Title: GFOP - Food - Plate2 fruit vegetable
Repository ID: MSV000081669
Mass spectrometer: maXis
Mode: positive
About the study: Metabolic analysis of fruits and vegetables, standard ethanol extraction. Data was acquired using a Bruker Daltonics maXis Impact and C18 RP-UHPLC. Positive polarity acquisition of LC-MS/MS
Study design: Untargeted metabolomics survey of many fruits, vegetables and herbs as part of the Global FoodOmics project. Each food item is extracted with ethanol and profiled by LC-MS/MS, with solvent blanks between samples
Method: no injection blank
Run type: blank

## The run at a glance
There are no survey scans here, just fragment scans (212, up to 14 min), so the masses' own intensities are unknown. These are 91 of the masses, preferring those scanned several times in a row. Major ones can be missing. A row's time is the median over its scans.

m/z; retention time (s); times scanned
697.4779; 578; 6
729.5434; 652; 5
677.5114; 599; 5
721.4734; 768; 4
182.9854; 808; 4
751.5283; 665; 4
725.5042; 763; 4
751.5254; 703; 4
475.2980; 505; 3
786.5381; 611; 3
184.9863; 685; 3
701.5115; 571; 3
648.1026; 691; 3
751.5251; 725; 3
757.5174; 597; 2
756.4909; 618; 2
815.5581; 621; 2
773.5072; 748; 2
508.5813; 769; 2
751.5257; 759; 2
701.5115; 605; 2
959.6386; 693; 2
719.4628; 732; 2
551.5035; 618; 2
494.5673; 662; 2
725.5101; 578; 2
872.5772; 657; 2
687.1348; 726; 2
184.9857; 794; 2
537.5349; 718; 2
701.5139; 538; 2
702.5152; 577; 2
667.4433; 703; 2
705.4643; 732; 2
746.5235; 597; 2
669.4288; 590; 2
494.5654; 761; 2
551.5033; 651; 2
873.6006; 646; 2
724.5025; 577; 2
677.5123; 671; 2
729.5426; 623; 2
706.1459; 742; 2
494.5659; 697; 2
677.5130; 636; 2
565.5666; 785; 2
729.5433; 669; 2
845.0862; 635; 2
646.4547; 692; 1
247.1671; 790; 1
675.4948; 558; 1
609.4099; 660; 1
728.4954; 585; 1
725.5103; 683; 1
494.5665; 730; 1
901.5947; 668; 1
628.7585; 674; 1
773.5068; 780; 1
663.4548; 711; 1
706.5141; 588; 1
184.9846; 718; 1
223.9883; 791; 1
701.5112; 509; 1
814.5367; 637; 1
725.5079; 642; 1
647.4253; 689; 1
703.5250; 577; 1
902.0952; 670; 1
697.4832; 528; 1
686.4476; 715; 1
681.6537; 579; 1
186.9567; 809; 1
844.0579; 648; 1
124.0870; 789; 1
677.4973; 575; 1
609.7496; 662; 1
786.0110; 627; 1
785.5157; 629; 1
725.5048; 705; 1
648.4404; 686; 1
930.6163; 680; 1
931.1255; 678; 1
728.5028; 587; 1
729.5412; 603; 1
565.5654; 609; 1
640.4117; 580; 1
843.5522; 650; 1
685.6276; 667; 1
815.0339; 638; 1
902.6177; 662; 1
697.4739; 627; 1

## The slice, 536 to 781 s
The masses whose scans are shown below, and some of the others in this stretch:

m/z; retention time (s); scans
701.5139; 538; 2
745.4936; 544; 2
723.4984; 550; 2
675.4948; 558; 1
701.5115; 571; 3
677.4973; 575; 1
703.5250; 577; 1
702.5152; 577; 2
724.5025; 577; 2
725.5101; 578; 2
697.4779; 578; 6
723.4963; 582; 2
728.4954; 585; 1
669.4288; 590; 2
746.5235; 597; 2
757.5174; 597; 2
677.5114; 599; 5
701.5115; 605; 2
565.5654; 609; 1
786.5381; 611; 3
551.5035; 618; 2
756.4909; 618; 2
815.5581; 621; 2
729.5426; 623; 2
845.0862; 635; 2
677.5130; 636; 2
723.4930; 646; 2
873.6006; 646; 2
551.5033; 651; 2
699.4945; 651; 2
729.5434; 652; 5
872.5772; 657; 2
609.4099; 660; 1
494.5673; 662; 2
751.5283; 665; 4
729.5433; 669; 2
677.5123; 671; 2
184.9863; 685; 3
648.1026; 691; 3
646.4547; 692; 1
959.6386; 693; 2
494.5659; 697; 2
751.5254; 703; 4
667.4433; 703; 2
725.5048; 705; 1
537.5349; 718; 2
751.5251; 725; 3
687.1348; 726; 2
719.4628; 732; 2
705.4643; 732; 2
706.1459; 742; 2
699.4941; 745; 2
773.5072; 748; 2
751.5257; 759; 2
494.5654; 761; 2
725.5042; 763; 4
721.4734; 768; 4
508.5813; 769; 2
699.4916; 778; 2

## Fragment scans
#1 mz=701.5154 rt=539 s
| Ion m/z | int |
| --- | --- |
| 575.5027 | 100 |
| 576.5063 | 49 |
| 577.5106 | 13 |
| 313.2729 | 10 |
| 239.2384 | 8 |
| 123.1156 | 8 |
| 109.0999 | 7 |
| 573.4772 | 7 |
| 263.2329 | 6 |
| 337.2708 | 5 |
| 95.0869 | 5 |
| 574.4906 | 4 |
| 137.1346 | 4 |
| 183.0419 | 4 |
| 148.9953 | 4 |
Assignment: [M+H]+ of C39H73O8P; a weak lead is 1-palmitoyl-2-linoleoyl-glycero-3-phosphoethanol, CCCCCC=CCC=CCCCCCCCC(=O)OC(COC(=O)CCCCCCCCCCCCCCC)COP(=O)(O)OCC or something close to it. Estimated probability 0.55.
Fragment ions: m/z 239.2384 C16H31O+; m/z 313.2729 C19H37O3+; m/z 575.5027 C37H67O4+

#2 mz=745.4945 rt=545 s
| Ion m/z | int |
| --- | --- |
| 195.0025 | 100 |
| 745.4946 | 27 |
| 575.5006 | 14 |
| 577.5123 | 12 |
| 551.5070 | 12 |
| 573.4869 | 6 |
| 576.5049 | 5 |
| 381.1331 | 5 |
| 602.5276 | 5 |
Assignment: Likely formula C38H75O10P ([M+Na]+, ion C38H75NaO10P+). Estimated probability 0.88. Class: Glycerophospholipids.
Fragment ions: m/z 195.0025 C3H9NaO6P+; m/z 551.5070 C35H67O4+; m/z 745.4946 C38H75NaO10P+ (precursor)

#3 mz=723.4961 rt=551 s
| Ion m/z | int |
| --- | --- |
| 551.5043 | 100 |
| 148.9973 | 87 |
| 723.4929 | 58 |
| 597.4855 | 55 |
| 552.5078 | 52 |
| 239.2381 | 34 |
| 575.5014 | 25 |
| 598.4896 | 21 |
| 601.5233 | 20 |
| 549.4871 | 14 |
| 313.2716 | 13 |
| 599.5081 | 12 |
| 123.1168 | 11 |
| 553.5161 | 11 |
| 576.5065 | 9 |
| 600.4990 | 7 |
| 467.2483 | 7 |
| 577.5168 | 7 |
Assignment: Tentative composition C41H72O8P+. The call may need more than this one scan.

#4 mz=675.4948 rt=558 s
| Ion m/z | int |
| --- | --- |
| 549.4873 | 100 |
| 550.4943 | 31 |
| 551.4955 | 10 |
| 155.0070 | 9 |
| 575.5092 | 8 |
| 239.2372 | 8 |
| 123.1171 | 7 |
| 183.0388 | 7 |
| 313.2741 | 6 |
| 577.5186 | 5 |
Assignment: [M+H]+ of C37H71O8P; a weak lead is CCCCCCC=CCCCCCCCC(=O)OC(COC(=O)CCCCCCCCCCCCCCC)COP(=O)(O)OCC or something close to it. Estimated probability 0.60.
Fragment ions: m/z 123.1171 C9H15+; m/z 239.2372 C16H31O+; m/z 313.2741 C19H37O3+; m/z 549.4873 C35H65O4+; m/z 577.5186 C37H69O4+

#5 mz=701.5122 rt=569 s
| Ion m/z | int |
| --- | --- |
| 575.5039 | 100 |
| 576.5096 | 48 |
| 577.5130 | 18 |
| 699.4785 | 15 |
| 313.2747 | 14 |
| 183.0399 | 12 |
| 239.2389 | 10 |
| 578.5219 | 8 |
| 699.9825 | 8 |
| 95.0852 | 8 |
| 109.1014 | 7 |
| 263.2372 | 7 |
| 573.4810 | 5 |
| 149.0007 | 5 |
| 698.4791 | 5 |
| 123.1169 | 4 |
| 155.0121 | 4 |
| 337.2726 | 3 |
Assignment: [M+H]+ of C39H73O8P; a weak lead is 1-palmitoyl-2-linoleoyl-glycero-3-phosphoethanol, CCCCCC=CCC=CCCCCCCCC(=O)OC(COC(=O)CCCCCCCCCCCCCCC)COP(=O)(O)OCC or something close to it. Estimated probability 0.55.
Fragment ions: m/z 95.0852 C7H11+; m/z 109.1014 C8H13+; m/z 123.1169 C9H15+; m/z 149.0007 C4H6O4P+; m/z 263.2372 C18H31O+; m/z 313.2747 C19H37O3+; m/z 575.5039 C37H67O4+

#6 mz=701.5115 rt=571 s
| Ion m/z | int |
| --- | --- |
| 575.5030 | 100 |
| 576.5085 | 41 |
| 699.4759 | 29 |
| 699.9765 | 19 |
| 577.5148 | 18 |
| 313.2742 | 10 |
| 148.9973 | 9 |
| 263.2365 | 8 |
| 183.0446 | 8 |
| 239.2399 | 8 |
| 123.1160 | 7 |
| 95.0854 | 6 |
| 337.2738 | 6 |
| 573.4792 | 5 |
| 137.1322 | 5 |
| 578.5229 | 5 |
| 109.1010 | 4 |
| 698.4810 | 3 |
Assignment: [M+H]+ of C39H73O8P; a weak lead is 1-palmitoyl-2-linoleoyl-glycero-3-phosphoethanol, CCCCCC=CCC=CCCCCCCCC(=O)OC(COC(=O)CCCCCCCCCCCCCCC)COP(=O)(O)OCC or something close to it. Estimated probability 0.64.
Fragment ions: m/z 95.0854 C7H11+; m/z 109.1010 C8H13+; m/z 123.1160 C9H15+; m/z 137.1322 C10H17+; m/z 183.0446 C12H7O2+; m/z 263.2365 C18H31O+; m/z 313.2742 C19H37O3+; m/z 337.2738 C21H37O3+; m/z 575.5030 C37H67O4+

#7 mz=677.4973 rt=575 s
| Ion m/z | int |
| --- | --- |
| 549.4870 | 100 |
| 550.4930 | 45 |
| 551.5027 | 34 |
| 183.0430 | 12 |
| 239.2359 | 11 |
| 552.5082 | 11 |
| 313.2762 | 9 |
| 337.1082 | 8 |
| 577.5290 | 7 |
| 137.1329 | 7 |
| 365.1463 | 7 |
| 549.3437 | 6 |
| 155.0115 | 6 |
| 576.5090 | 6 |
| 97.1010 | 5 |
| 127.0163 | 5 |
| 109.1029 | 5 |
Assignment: Tentative composition C38H70NaO8+.
Fragment ions: m/z 97.1010 C7H13+; m/z 137.1329 C10H17+; m/z 183.0430 C12H7O2+; m/z 239.2359 C16H31O+

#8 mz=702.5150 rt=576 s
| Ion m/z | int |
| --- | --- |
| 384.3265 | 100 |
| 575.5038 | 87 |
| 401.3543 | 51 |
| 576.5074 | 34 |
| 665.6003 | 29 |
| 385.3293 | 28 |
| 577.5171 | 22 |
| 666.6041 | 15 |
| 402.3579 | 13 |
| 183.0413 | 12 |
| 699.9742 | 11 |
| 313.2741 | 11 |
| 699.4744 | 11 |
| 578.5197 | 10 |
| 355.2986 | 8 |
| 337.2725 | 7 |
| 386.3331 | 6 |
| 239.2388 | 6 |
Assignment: Tentative composition C39H74O8P+. The selected precursor is its M+1 isotope peak.

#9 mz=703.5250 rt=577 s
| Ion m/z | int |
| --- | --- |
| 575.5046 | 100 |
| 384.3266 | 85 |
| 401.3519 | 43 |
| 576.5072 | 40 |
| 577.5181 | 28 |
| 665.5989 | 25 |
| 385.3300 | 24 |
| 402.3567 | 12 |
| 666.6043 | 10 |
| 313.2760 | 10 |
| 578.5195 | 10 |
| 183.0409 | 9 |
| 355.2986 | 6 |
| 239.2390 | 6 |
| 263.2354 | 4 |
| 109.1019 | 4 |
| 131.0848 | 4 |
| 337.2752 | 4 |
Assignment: Tentative composition C39H76O8P+. Another ion of the same compound would help confirm this.

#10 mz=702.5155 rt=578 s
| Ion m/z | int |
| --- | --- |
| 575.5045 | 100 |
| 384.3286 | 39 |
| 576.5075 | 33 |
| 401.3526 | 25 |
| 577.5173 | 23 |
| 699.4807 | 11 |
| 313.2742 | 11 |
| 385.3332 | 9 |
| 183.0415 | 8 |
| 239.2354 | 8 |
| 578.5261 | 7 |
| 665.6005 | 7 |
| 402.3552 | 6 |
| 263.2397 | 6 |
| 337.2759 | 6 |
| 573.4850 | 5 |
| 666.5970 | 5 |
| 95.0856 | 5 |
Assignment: [M+H]+ of C39H73O8P; a weak lead is 1-palmitoyl-2-linoleoyl-glycero-3-phosphoethanol, CCCCCC=CCC=CCCCCCCCC(=O)OC(COC(=O)CCCCCCCCCCCCCCC)COP(=O)(O)OCC or something close to it. The selected precursor is its M+1 isotope peak. Estimated probability 0.56.

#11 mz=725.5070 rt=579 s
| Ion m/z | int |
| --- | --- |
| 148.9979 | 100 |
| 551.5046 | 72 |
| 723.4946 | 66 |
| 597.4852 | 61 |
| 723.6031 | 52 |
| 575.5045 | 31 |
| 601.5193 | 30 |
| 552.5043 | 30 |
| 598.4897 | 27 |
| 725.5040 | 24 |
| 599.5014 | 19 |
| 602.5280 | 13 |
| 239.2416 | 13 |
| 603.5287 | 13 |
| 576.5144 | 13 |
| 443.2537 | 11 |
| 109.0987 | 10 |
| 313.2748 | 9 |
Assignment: Likely formula C39H75O8P ([M+Na]+, ion C39H75NaO8P+). This scan alone may not settle the call. Estimated probability 0.85.
Fragment ions: m/z 148.9979 C2H7NaO4P+; m/z 313.2748 C19H37O3+; m/z 576.5144 C37H68O4+•; m/z 599.5014 C37H68NaO4+; m/z 601.5193 C37H70NaO4+; m/z 725.5040 C39H75NaO8P+ (precursor)

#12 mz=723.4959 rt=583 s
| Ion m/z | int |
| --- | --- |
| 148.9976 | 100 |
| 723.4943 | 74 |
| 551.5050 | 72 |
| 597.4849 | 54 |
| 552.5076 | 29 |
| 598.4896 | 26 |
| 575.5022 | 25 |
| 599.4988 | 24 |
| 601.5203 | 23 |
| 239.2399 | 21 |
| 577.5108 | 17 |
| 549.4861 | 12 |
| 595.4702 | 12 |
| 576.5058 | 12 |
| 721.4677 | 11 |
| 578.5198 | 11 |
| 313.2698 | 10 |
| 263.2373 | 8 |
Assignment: Tentative composition C39H73NaO8P+. Another ion of the same compound would help confirm this. Estimated probability 0.60.
Fragment ions: m/z 148.9976 C2H7NaO4P+; m/z 263.2373 C18H31O+; m/z 551.5050 C35H67O4+; m/z 599.4988 C37H68NaO4+; m/z 601.5203 C37H70NaO4+; m/z 723.4943 C39H73NaO8P+ (precursor)

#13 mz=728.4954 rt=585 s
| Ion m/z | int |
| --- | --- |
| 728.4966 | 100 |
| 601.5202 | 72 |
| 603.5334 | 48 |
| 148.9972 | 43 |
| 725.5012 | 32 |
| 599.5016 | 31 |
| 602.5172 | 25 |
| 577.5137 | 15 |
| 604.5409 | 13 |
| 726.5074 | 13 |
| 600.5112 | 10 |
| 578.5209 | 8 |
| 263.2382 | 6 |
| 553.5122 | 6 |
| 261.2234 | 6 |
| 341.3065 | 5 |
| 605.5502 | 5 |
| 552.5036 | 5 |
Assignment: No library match. No confident formula.

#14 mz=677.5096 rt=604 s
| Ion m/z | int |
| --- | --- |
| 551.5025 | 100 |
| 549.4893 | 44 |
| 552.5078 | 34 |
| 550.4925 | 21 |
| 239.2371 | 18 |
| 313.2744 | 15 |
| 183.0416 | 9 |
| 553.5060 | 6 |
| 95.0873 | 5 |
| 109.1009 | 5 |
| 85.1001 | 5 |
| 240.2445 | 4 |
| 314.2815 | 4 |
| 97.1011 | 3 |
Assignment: [M+H]+ of C37H73O8P; a weak lead is CCCCCCCCCCCCCCCCC(=O)OC(COC(=O)CCCCCCCCCCCCCC)COP(=O)(O)OCC or something close to it. Estimated probability 0.53. Class: Glycerophospholipids.
Fragment ions: m/z 109.1009 C8H13+; m/z 183.0416 C5H12O5P+; m/z 239.2371 C16H31O+; m/z 313.2744 C19H37O3+; m/z 549.4893 C35H65O4+; m/z 551.5025 C35H67O4+

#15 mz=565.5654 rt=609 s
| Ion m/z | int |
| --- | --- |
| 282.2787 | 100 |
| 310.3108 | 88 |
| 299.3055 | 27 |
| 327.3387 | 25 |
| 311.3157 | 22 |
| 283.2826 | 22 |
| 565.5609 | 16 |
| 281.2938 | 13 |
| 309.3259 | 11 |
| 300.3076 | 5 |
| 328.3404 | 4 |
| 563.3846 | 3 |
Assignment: [M+H]+ of C36H72N2O2; a weak lead is N-[2-(hexadecanoylamino)ethyl]octadecanamide, CCCCCCCCCCCCCCCCCC(=O)NCCNC(=O)CCCCCCCCCCCCCCC or something close to it. Estimated probability 0.52.
Ranked candidates for C36H72N2O2 [M+H]+: N-[2-(hexadecanoylamino)ethyl]octadecanamide, CCCCCCCCCCCCCCCCCC(=O)NCCNC(=O)CCCCCCCCCCCCCCC, p=0.43; other, p=0.57
Fragment ions: m/z 281.2938 C18H37N2+; m/z 282.2787 C18H36NO+; m/z 299.3055 C18H39N2O+; m/z 309.3259 C20H41N2+; m/z 310.3108 C20H40NO+; m/z 327.3387 C20H43N2O+; m/z 565.5609 C36H73N2O2+ (precursor)

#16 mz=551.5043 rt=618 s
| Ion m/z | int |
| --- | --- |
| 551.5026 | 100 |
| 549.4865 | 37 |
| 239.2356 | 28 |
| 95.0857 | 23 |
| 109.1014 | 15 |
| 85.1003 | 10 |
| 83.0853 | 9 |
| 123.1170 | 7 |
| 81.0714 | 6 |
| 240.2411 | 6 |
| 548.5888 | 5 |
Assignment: Ion formula C35H67O4+; adduct and structure open.

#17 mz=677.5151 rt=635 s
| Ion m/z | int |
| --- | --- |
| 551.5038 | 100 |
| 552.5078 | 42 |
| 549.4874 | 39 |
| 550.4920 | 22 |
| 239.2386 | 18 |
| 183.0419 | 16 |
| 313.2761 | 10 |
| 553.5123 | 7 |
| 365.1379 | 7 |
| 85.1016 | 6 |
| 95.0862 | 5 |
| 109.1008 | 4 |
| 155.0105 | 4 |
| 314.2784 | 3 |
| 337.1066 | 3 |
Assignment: [M+H]+ of C37H73O8P; a weak lead is CCCCCCCCCCCCCCCCC(=O)OC(COC(=O)CCCCCCCCCCCCCC)COP(=O)(O)OCC or something close to it. Estimated probability 0.53.
Fragment ions: m/z 85.1016 C6H13+; m/z 95.0862 C7H11+; m/z 183.0419 C5H12O5P+; m/z 549.4874 C35H65O4+; m/z 551.5038 C35H67O4+

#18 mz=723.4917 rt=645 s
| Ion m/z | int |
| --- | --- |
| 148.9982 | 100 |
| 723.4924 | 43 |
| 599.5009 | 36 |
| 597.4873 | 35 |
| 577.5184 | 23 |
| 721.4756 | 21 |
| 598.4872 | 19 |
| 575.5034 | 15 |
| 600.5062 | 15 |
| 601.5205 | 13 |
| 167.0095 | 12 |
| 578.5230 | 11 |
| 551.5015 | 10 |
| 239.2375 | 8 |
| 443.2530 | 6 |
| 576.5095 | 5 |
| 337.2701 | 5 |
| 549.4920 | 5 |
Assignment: Likely formula C41H71O8P ([M+H]+, ion C41H72O8P+). This scan alone may not settle the call. Estimated probability 0.83.
Fragment ions: m/z 167.0095 C4H8O5P+; m/z 239.2375 C16H31O+; m/z 551.5015 C35H67O4+; m/z 575.5034 C37H67O4+; m/z 577.5184 C37H69O4+; m/z 599.5009 C39H67O4+; m/z 601.5205 C39H69O4+; m/z 723.4924 C41H72O8P+ (precursor)

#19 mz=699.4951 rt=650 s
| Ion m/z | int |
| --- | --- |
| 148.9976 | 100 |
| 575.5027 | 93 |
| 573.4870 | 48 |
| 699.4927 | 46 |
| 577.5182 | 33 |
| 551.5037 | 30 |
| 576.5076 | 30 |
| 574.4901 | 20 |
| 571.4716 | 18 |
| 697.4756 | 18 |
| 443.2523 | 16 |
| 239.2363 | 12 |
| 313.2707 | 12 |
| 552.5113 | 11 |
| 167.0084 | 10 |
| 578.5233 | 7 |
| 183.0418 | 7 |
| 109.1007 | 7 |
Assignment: Tentative composition C39H72O8P+. This scan alone may not settle the call. Estimated probability 0.76.
Fragment ions: m/z 109.1007 C8H13+; m/z 183.0418 C5H12O5P+; m/z 239.2363 C16H31O+; m/z 551.5037 C35H67O4+; m/z 571.4716 C37H63O4+; m/z 573.4870 C37H65O4+; m/z 575.5027 C37H67O4+; m/z 577.5182 C37H69O4+; m/z 699.4927 C39H72O8P+ (precursor)

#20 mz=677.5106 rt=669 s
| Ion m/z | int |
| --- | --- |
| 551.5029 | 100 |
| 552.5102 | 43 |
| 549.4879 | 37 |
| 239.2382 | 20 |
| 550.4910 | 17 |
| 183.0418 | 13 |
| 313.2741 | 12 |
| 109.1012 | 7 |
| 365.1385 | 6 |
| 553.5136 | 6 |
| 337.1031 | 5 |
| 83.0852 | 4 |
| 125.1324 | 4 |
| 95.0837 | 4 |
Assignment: [M+H]+ of C37H73O8P; a weak lead is CCCCCCCCCCCCCCCCC(=O)OC(COC(=O)CCCCCCCCCCCCCC)COP(=O)(O)OCC or something close to it. Estimated probability 0.53.
Fragment ions: m/z 83.0852 C6H11+; m/z 109.1012 C8H13+; m/z 125.1324 C9H17+; m/z 183.0418 C5H12O5P+; m/z 239.2382 C16H31O+; m/z 313.2741 C19H37O3+; m/z 549.4879 C35H65O4+; m/z 551.5029 C35H67O4+

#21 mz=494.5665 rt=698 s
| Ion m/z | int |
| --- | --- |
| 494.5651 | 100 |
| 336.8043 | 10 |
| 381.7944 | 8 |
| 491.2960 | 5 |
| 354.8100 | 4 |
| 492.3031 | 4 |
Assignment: Reads as inorganic or metal-containing ion. This scan alone may not settle the call. Estimated probability 0.78.

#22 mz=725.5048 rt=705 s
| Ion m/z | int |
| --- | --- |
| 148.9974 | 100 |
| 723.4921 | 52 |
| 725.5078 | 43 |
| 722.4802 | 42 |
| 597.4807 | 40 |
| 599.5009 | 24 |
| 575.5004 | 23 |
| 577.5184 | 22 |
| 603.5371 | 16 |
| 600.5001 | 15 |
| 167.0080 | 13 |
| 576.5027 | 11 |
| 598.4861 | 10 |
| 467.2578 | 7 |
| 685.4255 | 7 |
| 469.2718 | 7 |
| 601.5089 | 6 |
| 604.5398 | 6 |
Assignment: Likely formula C39H75O8P ([M+Na]+, ion C39H75NaO8P+). Estimated probability 0.96.
Fragment ions: m/z 148.9974 C2H7NaO4P+; m/z 167.0080 C2H9NaO5P+; m/z 469.2718 C23H43NaO6P+; m/z 599.5009 C37H68NaO4+; m/z 725.5078 C39H75NaO8P+ (precursor)

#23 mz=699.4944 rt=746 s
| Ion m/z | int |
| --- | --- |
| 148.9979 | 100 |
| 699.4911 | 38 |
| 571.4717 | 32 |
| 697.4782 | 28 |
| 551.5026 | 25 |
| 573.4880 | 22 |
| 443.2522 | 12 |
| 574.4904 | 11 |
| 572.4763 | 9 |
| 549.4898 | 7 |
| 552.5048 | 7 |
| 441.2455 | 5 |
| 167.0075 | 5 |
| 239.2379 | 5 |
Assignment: Likely formula C37H73O8P ([M+Na]+, ion C37H73NaO8P+). Estimated probability 0.75.
Ranked candidates for C37H73O8P [M+Na]+: CCCCCCCCCCCCCCCC(=O)OCC(COP(=O)(OC)OC)OC(=O)CCCCCCCCCCCCCCC, p=0.24; 1,2-dipalmitoyl-glycero-3-phosphoethanol, CCCCCCCCCCCCCCCC(=O)OCC(COP(=O)(O)OCC)OC(=O)CCCCCCCCCCCCCCC, p=0.20; CCCCCCCCCCCCCCCC(=O)OCC(COP(=O)(O)CCO)OC(=O)CCCCCCCCCCCCCCC, p=0.06; other, p=0.50
Fragment ions: m/z 148.9979 C2H7NaO4P+; m/z 167.0075 C2H9NaO5P+; m/z 239.2379 C16H31O+; m/z 443.2522 C21H41NaO6P+; m/z 549.4898 C35H65O4+; m/z 573.4880 C35H66NaO4+; m/z 699.4911 C37H73NaO8P+ (precursor)

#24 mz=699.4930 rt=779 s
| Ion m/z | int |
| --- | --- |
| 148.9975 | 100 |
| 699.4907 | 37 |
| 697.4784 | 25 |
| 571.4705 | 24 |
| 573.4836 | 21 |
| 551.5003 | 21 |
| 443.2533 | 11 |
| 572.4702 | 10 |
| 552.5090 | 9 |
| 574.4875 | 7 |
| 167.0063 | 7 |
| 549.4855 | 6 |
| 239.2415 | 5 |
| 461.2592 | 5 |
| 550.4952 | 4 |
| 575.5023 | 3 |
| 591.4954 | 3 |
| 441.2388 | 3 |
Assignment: Likely formula C37H73O8P ([M+Na]+, ion C37H73NaO8P+). Estimated probability 0.75.
Ranked candidates for C37H73O8P [M+Na]+: CCCCCCCCCCCCCCCC(=O)OCC(COP(=O)(OC)OC)OC(=O)CCCCCCCCCCCCCCC, p=0.24; 1,2-dipalmitoyl-glycero-3-phosphoethanol, CCCCCCCCCCCCCCCC(=O)OCC(COP(=O)(O)OCC)OC(=O)CCCCCCCCCCCCCCC, p=0.20; CCCCCCCCCCCCCCCC(=O)OCC(COP(=O)(O)CCO)OC(=O)CCCCCCCCCCCCCCC, p=0.06; other, p=0.50
Fragment ions: m/z 148.9975 C2H7NaO4P+; m/z 443.2533 C21H41NaO6P+; m/z 551.5003 C33H68NaO4+; m/z 573.4836 C35H66NaO4+; m/z 699.4907 C37H73NaO8P+ (precursor)

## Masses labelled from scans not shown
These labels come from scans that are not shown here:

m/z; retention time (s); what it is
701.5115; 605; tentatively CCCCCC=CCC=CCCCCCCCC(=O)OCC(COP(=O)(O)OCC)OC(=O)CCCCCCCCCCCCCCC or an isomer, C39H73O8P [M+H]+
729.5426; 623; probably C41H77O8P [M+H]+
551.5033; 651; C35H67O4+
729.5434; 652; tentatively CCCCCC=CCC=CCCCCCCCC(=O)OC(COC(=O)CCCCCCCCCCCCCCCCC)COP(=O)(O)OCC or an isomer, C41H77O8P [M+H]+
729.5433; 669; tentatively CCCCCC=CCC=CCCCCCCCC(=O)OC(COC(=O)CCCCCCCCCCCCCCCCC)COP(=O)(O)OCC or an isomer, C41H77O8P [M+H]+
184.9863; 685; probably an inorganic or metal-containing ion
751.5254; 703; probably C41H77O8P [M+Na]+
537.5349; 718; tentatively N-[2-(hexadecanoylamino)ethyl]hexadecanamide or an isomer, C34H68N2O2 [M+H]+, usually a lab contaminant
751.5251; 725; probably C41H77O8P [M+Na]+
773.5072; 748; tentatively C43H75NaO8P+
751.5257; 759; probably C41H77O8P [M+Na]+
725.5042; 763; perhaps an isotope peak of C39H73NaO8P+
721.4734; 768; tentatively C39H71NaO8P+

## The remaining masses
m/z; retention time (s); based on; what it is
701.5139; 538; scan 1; tentatively 1-palmitoyl-2-linoleoyl-glycero-3-phosphoethanol or an isomer, C39H73O8P [M+H]+
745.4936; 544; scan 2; probably C38H75O10P [M+Na]+
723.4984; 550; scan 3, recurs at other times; tentatively C41H72O8P+ (perhaps background, or a peak's tail)
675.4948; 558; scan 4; tentatively CCCCCCC=CCCCCCCCC(=O)OC(COC(=O)CCCCCCCCCCCCCCC)COP(=O)(O)OCC or an isomer, C37H71O8P [M+H]+
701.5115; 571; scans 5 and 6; tentatively 1-palmitoyl-2-linoleoyl-glycero-3-phosphoethanol or an isomer, C39H73O8P [M+H]+
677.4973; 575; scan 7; tentatively C38H70NaO8+
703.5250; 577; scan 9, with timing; probably [M+H]+ of the molecule that gives 725.5101 (C39H75O8P)
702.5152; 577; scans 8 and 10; perhaps an isotope peak of C39H74O8P+
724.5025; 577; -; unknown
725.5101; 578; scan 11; probably C39H75O8P [M+Na]+
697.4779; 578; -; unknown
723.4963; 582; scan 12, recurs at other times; tentatively C39H73NaO8P+ (perhaps background, or a peak's tail)
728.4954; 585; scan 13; unknown
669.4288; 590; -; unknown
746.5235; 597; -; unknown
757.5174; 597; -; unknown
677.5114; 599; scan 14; tentatively CCCCCCCCCCCCCCCCC(=O)OC(COC(=O)CCCCCCCCCCCCCC)COP(=O)(O)OCC or an isomer, C37H73O8P [M+H]+
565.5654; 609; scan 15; tentatively N-[2-(hexadecanoylamino)ethyl]octadecanamide or an isomer, C36H72N2O2 [M+H]+, usually a lab contaminant
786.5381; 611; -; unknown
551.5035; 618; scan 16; probably C35H67O4+
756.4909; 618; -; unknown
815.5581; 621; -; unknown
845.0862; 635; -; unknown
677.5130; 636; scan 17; tentatively CCCCCCCCCCCCCCCCC(=O)OC(COC(=O)CCCCCCCCCCCCCC)COP(=O)(O)OCC or an isomer, C37H73O8P [M+H]+
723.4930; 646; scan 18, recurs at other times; probably C41H71O8P [M+H]+ (perhaps background, or a peak's tail)
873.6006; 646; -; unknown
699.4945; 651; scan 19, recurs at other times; tentatively C39H72O8P+ (perhaps background, or a peak's tail)
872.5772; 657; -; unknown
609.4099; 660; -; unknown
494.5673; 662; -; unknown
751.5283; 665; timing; probably [M+Na]+ of the molecule that gives 729.5433 (C41H77O8P)
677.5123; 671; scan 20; tentatively CCCCCCCCCCCCCCCCC(=O)OC(COC(=O)CCCCCCCCCCCCCC)COP(=O)(O)OCC or an isomer, C37H73O8P [M+H]+
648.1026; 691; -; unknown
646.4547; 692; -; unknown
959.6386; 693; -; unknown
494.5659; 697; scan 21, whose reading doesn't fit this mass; unknown
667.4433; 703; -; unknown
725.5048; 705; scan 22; probably C39H75O8P [M+Na]+
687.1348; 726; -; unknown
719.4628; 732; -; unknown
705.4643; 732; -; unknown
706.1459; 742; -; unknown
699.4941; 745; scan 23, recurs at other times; probably C37H73O8P [M+Na]+ (perhaps background, or a peak's tail)
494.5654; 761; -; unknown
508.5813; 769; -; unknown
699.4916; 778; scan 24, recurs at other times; probably C37H73O8P [M+Na]+ (perhaps background, or a peak's tail)

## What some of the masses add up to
- At 578 s, 2 masses probably come from one molecule, C39H75O8P: 725.5101 [M+Na]+ and 703.5250 [M+H]+.
- At 669 s, 2 masses probably come from one molecule, tentatively CCCCCC=CCC=CCCCCCCCC(=O)OC(COC(=O)CCCCCCCCCCCCCCCCC)COP(=O)(O)OCC or an isomer (C41H77O8P): 729.5433 [M+H]+ and 751.5283 [M+Na]+.